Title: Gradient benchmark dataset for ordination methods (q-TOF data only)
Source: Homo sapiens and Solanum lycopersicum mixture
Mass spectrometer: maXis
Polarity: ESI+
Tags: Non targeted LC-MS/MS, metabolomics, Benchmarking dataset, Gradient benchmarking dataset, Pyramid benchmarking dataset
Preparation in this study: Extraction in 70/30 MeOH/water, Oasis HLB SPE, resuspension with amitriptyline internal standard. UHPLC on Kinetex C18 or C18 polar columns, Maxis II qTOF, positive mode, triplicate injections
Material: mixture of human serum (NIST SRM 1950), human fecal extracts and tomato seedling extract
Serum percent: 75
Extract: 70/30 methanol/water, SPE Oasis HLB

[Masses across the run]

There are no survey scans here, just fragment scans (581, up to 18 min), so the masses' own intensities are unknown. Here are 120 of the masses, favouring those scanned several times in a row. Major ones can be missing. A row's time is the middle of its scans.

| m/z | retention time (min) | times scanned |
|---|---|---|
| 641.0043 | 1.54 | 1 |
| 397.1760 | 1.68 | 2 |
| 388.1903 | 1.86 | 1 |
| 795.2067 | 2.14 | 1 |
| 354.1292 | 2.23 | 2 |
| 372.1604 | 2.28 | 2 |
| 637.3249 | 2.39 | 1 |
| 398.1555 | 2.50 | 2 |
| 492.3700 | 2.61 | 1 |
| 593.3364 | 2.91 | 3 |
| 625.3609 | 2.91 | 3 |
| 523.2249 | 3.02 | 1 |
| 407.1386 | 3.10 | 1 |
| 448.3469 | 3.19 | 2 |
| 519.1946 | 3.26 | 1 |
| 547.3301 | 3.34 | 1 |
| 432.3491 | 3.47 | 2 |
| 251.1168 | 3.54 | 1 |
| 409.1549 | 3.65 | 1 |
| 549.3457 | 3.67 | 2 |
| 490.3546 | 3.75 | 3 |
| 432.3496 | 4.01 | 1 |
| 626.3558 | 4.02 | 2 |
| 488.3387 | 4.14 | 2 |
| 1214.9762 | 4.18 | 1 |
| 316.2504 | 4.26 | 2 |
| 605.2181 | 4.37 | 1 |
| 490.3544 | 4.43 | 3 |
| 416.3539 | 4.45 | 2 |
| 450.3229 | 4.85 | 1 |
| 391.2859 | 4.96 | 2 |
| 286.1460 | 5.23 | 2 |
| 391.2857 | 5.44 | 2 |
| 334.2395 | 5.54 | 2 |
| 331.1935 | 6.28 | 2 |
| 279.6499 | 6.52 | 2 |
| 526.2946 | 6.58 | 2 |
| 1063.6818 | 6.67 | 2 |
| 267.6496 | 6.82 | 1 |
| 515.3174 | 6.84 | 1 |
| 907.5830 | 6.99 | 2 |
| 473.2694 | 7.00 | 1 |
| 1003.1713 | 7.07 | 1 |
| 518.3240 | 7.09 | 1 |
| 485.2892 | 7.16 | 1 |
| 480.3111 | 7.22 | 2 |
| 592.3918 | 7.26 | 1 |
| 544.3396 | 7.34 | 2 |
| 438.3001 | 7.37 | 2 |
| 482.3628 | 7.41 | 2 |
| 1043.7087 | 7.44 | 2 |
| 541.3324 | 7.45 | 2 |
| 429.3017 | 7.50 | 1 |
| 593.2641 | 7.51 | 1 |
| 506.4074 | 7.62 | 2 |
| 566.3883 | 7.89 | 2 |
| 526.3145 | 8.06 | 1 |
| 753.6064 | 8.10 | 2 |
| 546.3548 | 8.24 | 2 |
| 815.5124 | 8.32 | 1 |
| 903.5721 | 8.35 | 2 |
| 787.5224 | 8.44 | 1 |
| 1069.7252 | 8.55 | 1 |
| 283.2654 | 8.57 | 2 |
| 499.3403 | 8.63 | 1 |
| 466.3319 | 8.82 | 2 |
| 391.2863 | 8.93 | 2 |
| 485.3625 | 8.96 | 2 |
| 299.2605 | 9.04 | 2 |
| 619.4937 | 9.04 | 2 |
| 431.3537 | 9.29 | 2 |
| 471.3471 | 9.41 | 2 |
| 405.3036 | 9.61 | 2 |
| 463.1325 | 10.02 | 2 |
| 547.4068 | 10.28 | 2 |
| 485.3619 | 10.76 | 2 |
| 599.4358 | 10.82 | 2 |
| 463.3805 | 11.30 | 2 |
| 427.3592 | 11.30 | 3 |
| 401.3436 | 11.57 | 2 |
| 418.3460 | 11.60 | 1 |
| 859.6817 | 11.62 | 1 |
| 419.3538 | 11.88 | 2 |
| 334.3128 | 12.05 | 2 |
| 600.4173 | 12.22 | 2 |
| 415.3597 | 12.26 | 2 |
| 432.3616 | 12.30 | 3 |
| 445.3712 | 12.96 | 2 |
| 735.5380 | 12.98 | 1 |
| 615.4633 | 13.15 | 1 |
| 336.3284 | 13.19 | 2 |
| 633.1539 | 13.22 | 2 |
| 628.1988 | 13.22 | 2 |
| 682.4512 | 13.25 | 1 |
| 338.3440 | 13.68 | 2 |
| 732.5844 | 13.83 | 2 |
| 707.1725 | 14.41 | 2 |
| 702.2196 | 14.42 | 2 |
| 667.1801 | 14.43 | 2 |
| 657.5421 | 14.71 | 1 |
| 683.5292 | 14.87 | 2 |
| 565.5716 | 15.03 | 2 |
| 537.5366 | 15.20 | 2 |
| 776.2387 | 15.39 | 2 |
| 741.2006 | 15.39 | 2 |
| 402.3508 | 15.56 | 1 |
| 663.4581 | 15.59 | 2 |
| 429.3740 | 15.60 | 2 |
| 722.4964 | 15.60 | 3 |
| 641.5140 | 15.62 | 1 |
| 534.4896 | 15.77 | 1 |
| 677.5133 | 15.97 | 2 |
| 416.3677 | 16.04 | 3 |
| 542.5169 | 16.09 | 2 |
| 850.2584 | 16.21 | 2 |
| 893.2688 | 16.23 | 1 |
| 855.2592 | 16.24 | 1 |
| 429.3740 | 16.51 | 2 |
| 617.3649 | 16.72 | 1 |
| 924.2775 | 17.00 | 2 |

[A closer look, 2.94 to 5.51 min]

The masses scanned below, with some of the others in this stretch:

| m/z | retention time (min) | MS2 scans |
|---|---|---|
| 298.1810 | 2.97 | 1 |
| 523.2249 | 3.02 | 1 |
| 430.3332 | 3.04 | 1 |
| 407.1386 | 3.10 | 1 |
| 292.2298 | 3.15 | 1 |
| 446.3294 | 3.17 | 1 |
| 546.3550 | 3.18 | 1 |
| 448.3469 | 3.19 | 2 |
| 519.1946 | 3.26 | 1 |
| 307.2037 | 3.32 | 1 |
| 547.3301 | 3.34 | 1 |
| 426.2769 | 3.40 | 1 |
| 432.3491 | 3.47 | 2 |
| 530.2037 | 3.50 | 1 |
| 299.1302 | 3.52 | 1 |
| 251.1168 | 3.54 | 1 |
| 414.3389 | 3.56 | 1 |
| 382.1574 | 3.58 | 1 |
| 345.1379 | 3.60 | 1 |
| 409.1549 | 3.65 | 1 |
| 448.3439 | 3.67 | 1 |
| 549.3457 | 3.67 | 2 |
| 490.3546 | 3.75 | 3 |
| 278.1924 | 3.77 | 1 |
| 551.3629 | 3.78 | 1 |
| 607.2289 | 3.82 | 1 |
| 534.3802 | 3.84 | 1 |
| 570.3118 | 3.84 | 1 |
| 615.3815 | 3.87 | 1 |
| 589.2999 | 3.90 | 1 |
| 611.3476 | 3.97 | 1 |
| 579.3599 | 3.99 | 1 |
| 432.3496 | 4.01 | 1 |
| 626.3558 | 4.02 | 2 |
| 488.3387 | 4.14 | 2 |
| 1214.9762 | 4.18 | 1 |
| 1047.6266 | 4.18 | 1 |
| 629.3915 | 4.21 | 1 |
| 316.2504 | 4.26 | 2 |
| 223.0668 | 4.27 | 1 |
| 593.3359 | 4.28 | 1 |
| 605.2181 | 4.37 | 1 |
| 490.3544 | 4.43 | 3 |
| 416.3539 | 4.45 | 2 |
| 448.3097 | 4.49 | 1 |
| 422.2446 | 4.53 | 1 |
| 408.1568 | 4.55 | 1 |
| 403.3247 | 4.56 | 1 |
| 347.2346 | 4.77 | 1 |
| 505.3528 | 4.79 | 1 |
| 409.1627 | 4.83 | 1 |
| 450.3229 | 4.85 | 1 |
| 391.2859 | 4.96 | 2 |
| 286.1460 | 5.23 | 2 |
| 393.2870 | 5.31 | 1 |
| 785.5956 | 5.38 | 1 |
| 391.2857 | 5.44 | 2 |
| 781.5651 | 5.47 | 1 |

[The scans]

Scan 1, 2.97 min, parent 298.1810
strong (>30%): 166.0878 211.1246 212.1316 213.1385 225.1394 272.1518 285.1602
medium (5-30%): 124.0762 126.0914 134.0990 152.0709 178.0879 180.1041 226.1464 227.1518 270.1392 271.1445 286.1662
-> No confident formula. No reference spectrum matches.

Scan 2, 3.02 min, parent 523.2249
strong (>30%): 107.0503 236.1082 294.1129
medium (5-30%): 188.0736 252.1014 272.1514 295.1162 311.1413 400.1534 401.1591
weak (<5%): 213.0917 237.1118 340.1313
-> Best ion formula, uncertain: C32H31N2O5+.
Peaks:
  107.0503 = C7H7O+
  213.0917 = C14H13O2+
  236.1082 = C16H14NO+
  294.1129 = C18H16NO3+
  311.1413 = C18H19N2O3+

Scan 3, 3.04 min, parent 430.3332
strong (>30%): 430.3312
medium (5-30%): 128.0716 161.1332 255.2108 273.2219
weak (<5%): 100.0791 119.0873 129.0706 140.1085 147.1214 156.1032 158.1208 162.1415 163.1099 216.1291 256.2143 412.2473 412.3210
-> By mass alone: 161.1332 C12H17+, 156.1032 C8H14NO2+, 140.1085 C8H14NO+, 129.0706 C10H9+, 128.0716 C6H10NO2+, 119.0873 C9H11+. No confident formula. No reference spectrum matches.

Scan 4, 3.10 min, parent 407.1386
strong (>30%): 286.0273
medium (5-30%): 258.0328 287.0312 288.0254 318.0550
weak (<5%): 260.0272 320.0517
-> Best structure, with high confidence: Amlodipine metabolite M9, CCOC(=O)c1c(COCCN)nc(C)c(C(=O)OC)c1-c1ccccc1Cl (C20H23ClN2O5, [M+H]+). Some main peaks are unassigned, so the spectrum may be mixed.

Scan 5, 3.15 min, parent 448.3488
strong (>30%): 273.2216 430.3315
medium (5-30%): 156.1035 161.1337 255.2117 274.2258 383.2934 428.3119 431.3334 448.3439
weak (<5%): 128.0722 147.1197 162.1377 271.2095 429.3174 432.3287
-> By mass alone: 161.1337 C12H17+, 156.1035 C8H14NO2+. No confident formula. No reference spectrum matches.

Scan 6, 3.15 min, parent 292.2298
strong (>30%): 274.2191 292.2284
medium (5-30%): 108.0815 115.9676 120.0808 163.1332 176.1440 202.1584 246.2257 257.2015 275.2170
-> Ion C18H30NO2+, likely [M+H]+ of C18H29NO2; structure open.
Peaks:
  108.0815 = C7H10N+
  120.0808 = C8H10N+
  176.1440 = C12H18N+
  274.2191 = C18H28NO+ (H2O lost)
  292.2284 = C18H30NO2+ (precursor)

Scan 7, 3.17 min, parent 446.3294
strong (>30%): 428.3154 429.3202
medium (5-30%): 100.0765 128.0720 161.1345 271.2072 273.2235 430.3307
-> The ion is C27H44NO4+. A better scan would help confirm this.

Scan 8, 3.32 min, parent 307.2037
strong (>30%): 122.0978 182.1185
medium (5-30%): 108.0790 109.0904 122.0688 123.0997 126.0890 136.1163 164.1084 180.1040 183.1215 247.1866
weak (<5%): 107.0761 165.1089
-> By mass alone: 164.1084 C10H14NO+, 122.0978 C8H12N+. Formula candidates: C17H27N2O3+ 0.41. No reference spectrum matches.

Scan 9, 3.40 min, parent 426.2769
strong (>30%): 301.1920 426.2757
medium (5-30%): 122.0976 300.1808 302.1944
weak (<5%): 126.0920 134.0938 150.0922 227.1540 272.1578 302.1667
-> Best ion formula, uncertain: C25H36N3O3+.
Peaks:
  122.0976 = C8H12N+
  126.0920 = C7H12NO+
  134.0938 = C4H12N3O2+
  150.0922 = C9H12NO+
  301.1920 = C18H25N2O2+
  426.2757 = C25H36N3O3+ (precursor)

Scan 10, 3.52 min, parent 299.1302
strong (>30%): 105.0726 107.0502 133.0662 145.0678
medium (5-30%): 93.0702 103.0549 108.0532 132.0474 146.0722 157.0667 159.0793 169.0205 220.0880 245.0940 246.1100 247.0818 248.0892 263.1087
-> The ion is C18H19O4+. A better scan would help confirm this.
Peaks:
  93.0702 = C7H9+
  103.0549 = C8H7+
  107.0502 = C7H7O+
  133.0662 = C9H9O+
  157.0667 = C11H9O+
  263.1087 = C18H15O2+ (2 H2O lost)
Possible structures for C18H18O4 [M+H]+ (probability):
  0.21 Enterolactone, O=C1OCC(Cc2cccc(O)c2)C1Cc1cccc(O)c1
  0.06 3,4-bis[(4-hydroxyphenyl)methyl]oxolan-2-one, O=C1OCC(Cc2ccc(O)cc2)C1Cc1ccc(O)cc1
  0.73 none of these

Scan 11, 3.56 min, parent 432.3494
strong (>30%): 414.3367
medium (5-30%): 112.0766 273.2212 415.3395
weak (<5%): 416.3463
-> The ion is C27H46NO3+. A better scan would help confirm this.

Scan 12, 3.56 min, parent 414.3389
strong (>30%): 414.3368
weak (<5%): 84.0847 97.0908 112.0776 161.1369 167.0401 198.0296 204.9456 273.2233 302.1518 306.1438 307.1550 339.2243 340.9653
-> Best ion formula, uncertain: C27H44NO2+. A better scan would help confirm this.

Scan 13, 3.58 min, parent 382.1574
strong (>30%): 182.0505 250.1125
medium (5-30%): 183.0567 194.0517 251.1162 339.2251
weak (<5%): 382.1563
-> Likely CSc1nc(NCC=C(C)C)c2ncn(C3OC(CO)C(O)C3O)c2n1 (C16H23N5O4S, [M+H]+).
Peaks:
  194.0517 = C7H8N5S+
  382.1563 = C16H24N5O4S+ (precursor)
Possible structures for C16H23N5O4S [M+H]+ (probability):
  0.76 CSc1nc(NCC=C(C)C)c2ncn(C3OC(CO)C(O)C3O)c2n1
  0.24 none of these

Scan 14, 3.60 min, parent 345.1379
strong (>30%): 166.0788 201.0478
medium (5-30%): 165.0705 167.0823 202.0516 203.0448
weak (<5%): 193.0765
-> Likely De(carboxymethoxy) cetirizine acetic acid, O=C(O)CN1CCN(C(c2ccccc2)c2ccc(Cl)cc2)CC1 (C19H21ClN2O2, [M+H]+).
Peaks:
  165.0705 = C13H9+
  166.0788 = C13H10+•
  193.0765 = C13H9N2+
  201.0478 = C13H10Cl+ from *C(c1ccccc1)c1ccc(Cl)cc1
Possible structures for C19H21ClN2O2 [M+H]+ (probability):
  0.78 De(carboxymethoxy) cetirizine acetic acid, O=C(O)CN1CCN(C(c2ccccc2)c2ccc(Cl)cc2)CC1
  0.22 none of these

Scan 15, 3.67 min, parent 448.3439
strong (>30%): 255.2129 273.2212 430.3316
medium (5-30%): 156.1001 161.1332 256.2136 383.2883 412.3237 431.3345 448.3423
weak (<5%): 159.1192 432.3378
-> The ion is C27H46NO4+. A better scan would help confirm this.

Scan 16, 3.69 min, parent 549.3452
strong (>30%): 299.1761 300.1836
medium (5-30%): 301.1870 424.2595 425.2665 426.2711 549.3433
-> Ion C32H45N4O4+, likely [M+H]+ of C32H44N4O4; structure open. A better scan would help confirm this.
Peaks:
  299.1761 = C18H23N2O2+
  300.1836 = C18H24N2O2+•
  549.3433 = C32H45N4O4+ (precursor)

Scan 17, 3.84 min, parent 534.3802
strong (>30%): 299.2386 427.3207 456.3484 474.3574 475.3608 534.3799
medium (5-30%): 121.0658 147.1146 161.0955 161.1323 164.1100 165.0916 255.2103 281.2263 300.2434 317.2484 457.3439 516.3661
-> The ion is C31H52NO6+. A better scan would help confirm this.

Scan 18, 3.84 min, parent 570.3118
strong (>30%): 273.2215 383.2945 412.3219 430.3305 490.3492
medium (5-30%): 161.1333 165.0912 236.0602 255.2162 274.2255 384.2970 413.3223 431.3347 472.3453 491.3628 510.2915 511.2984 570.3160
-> Ion C29H48NO8S+, likely [M+H]+ of C29H47NO8S; structure open. A better scan would help confirm this.
Peaks:
  161.1333 = C12H17+
  165.0912 = C10H13O2+
  236.0602 = C8H14NO5S+
  255.2162 = C16H31S+
  472.3453 = C29H46NO4+ (H2O4S lost)
  510.2915 = C27H44NO6S+ (C2H4O2 lost)
  570.3160 = C29H48NO8S+ (precursor)

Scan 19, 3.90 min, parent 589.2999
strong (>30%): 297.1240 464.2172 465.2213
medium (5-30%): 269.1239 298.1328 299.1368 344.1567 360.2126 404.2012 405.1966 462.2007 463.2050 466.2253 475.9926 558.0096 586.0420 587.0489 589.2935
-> Ion C31H42N4NaO6+, likely [M+Na]+ of C31H42N4O6; structure open. A better scan would help confirm this.
Peaks:
  269.1239 = C9H18N4NaO4+
  298.1328 = C18H17N3Na+
  299.1368 = C12H19N4O5+
  360.2126 = C14H31N3NaO6+
  462.2007 = C24H29N3NaO5+
  464.2172 = C24H31N3NaO5+
Possible structures for C31H42N4O6 [M+Na]+ (probability):
  0.08 CC1CN(C(C)CO)C(=O)c2cc(NC(=O)NC3CCCCC3)ccc2OC1CN(C)Cc1ccc2c(c1)OCO2
  0.06 CC1CN(C(C)CO)C(=O)c2cccc(NC(=O)NC3CCCCC3)c2OC1CN(C)Cc1ccc(C(=O)O)cc1
  0.86 none of these

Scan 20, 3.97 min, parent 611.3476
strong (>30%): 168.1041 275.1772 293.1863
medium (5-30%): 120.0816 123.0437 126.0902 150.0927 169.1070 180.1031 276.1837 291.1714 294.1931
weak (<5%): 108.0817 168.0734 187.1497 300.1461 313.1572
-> Ion C33H47N4O7+, likely [M+H]+ of C33H46N4O7; structure open.
Peaks:
  108.0817 = C7H10N+
  120.0816 = C8H10N+
  150.0927 = C9H12NO+
  180.1031 = C10H14NO2+
  187.1497 = C14H19+
  275.1772 = C16H23N2O2+
  276.1837 = C13H26NO5+
  291.1714 = C16H23N2O3+
  294.1931 = C13H28NO6+
  300.1461 = C14H22NO6+
  313.1572 = C18H21N2O3+

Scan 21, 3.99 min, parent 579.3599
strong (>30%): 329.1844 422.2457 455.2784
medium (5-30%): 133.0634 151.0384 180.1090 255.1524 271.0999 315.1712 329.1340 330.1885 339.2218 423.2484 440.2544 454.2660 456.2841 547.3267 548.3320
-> Ion C33H47N4O5+, likely [M+H]+ of C33H46N4O5; structure open.
Peaks:
  133.0634 = C7H7N3+•
  151.0384 = C6H5N3O2+•
  255.1524 = C16H19N2O+
  315.1712 = C18H23N2O3+
  329.1844 = C14H25N4O5+
  422.2457 = C25H32N3O3+

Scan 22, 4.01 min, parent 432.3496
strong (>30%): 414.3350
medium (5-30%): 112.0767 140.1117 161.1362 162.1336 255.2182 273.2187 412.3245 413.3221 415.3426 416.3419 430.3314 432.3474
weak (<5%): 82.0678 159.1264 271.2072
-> The ion is C27H46NO3+. A better scan would help confirm this.

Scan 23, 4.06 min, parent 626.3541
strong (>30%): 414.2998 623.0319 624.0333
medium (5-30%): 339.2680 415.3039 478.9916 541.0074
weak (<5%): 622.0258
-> The ion is C32H52NO11+. Some main peaks are unassigned, so the spectrum may be mixed.

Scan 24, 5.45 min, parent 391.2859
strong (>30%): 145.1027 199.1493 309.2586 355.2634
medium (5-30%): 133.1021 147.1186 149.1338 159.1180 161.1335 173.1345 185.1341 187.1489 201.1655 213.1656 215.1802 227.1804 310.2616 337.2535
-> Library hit: 12-Ketolithocholic acid; C24H38O4; [M+H]+; C12CCC(C(C)CCC(=O)O)C1(C)C(=O)CC1C2CCC2CC(O)CCC21C. A positional isomer or stereoisomer could give the same spectrum.
Peaks:
  133.1021 = C10H13+
  145.1027 = C11H13+
  147.1186 = C11H15+
  149.1338 = C11H17+
  159.1180 = C12H15+
  161.1335 = C12H17+
  173.1345 = C13H17+
  185.1341 = C14H17+
  187.1489 = C14H19+
  199.1493 = C15H19+
  201.1655 = C15H21+
  213.1656 = C16H21+
  215.1802 = C16H23+
  227.1804 = C17H23+
  309.2586 = C23H33+
  337.2535 = C24H33O+ (3 H2O lost)

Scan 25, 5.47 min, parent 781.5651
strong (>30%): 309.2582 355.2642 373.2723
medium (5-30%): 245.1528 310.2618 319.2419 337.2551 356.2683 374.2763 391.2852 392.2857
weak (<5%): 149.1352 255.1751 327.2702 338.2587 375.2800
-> Elutes with scan 24, and together they fit one molecule, C24H38O4, as [M+H]+ there and [2M+H]+ here. Putatively 12-Ketolithocholic acid (C24H38O4, [2M+H]+): CC(CCC(=O)O)C1CCC2C3CCC4CC(O)CCC4(C)C3CC(=O)C12C.
Peaks:
  255.1751 = C18H23O+
  309.2582 = C23H33+
  327.2702 = C23H35O+
  337.2551 = C24H33O+
  355.2642 = C24H35O2+
  391.2852 = C24H39O4+

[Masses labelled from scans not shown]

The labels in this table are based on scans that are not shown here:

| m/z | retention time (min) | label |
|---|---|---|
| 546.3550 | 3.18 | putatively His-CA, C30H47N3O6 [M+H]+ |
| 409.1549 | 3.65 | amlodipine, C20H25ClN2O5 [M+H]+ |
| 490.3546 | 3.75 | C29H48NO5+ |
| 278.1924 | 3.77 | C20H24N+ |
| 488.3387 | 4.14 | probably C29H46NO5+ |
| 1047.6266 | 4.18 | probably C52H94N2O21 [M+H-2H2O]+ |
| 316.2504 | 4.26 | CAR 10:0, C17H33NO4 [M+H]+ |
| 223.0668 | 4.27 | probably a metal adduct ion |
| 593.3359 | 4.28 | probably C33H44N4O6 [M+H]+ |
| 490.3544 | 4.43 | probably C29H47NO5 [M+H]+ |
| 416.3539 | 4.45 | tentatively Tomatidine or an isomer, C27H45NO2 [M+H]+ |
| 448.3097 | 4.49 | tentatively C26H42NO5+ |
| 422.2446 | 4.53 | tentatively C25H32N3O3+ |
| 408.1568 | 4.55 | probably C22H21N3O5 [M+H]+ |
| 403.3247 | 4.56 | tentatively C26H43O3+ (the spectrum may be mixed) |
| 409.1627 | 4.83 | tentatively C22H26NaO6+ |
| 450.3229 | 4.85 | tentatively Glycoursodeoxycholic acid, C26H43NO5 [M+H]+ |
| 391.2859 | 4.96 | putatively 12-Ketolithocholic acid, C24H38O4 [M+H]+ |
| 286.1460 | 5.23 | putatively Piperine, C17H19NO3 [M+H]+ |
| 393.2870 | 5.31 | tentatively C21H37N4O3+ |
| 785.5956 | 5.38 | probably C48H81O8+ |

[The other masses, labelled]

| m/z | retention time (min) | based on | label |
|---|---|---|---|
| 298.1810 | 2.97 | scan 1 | unknown |
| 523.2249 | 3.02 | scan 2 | tentatively C32H31N2O5+ |
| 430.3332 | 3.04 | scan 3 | unknown |
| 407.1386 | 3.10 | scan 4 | likely Amlodipine metabolite M9, C20H23ClN2O5 [M+H]+ (the spectrum may be mixed) |
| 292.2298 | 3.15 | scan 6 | probably C18H29NO2 [M+H]+ |
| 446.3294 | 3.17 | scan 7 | probably C27H44NO4+ |
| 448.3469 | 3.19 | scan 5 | unknown |
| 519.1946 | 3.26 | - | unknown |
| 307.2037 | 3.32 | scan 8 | unknown |
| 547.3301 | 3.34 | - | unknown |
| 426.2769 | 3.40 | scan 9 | tentatively C25H36N3O3+ |
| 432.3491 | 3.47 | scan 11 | probably C27H46NO3+ |
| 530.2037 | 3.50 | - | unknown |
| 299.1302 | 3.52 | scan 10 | probably C18H19O4+ |
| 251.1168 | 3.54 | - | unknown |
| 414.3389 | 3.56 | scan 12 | tentatively C27H44NO2+ |
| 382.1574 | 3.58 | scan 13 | likely CSc1nc(NCC=C(C)C)c2ncn(C3OC(CO)C(O)C3O)c2n1, C16H23N5O4S [M+H]+ |
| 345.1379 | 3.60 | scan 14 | likely De(carboxymethoxy) cetirizine acetic acid, C19H21ClN2O2 [M+H]+ |
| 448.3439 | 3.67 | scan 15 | probably C27H46NO4+ |
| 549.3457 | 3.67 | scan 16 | probably C32H44N4O4 [M+H]+ |
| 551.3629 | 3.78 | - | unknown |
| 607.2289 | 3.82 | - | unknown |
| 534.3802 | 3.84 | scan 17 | probably C31H52NO6+ |
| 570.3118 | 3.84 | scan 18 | probably C29H47NO8S [M+H]+ |
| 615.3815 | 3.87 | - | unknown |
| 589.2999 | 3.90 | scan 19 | probably C31H42N4O6 [M+Na]+ |
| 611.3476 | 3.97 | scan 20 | probably C33H46N4O7 [M+H]+ |
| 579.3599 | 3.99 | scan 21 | probably C33H46N4O5 [M+H]+ |
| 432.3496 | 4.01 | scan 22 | probably C27H46NO3+ |
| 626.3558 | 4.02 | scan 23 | probably C32H52NO11+ (the spectrum may be mixed) |
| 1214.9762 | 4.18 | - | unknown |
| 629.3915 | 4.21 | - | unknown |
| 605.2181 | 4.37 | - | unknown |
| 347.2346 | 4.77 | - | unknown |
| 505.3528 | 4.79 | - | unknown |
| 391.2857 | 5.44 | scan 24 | putatively 12-Ketolithocholic acid, C24H38O4 [M+H]+ |
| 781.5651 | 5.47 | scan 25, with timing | probably [2M+H]+ of the molecule that gives 391.2857 (putatively 12-Ketolithocholic acid) |

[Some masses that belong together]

- At 5.44 min, 2 masses probably come from one molecule, putatively 12-Ketolithocholic acid (C24H38O4): 391.2857 [M+H]+ and 781.5651 [2M+H]+.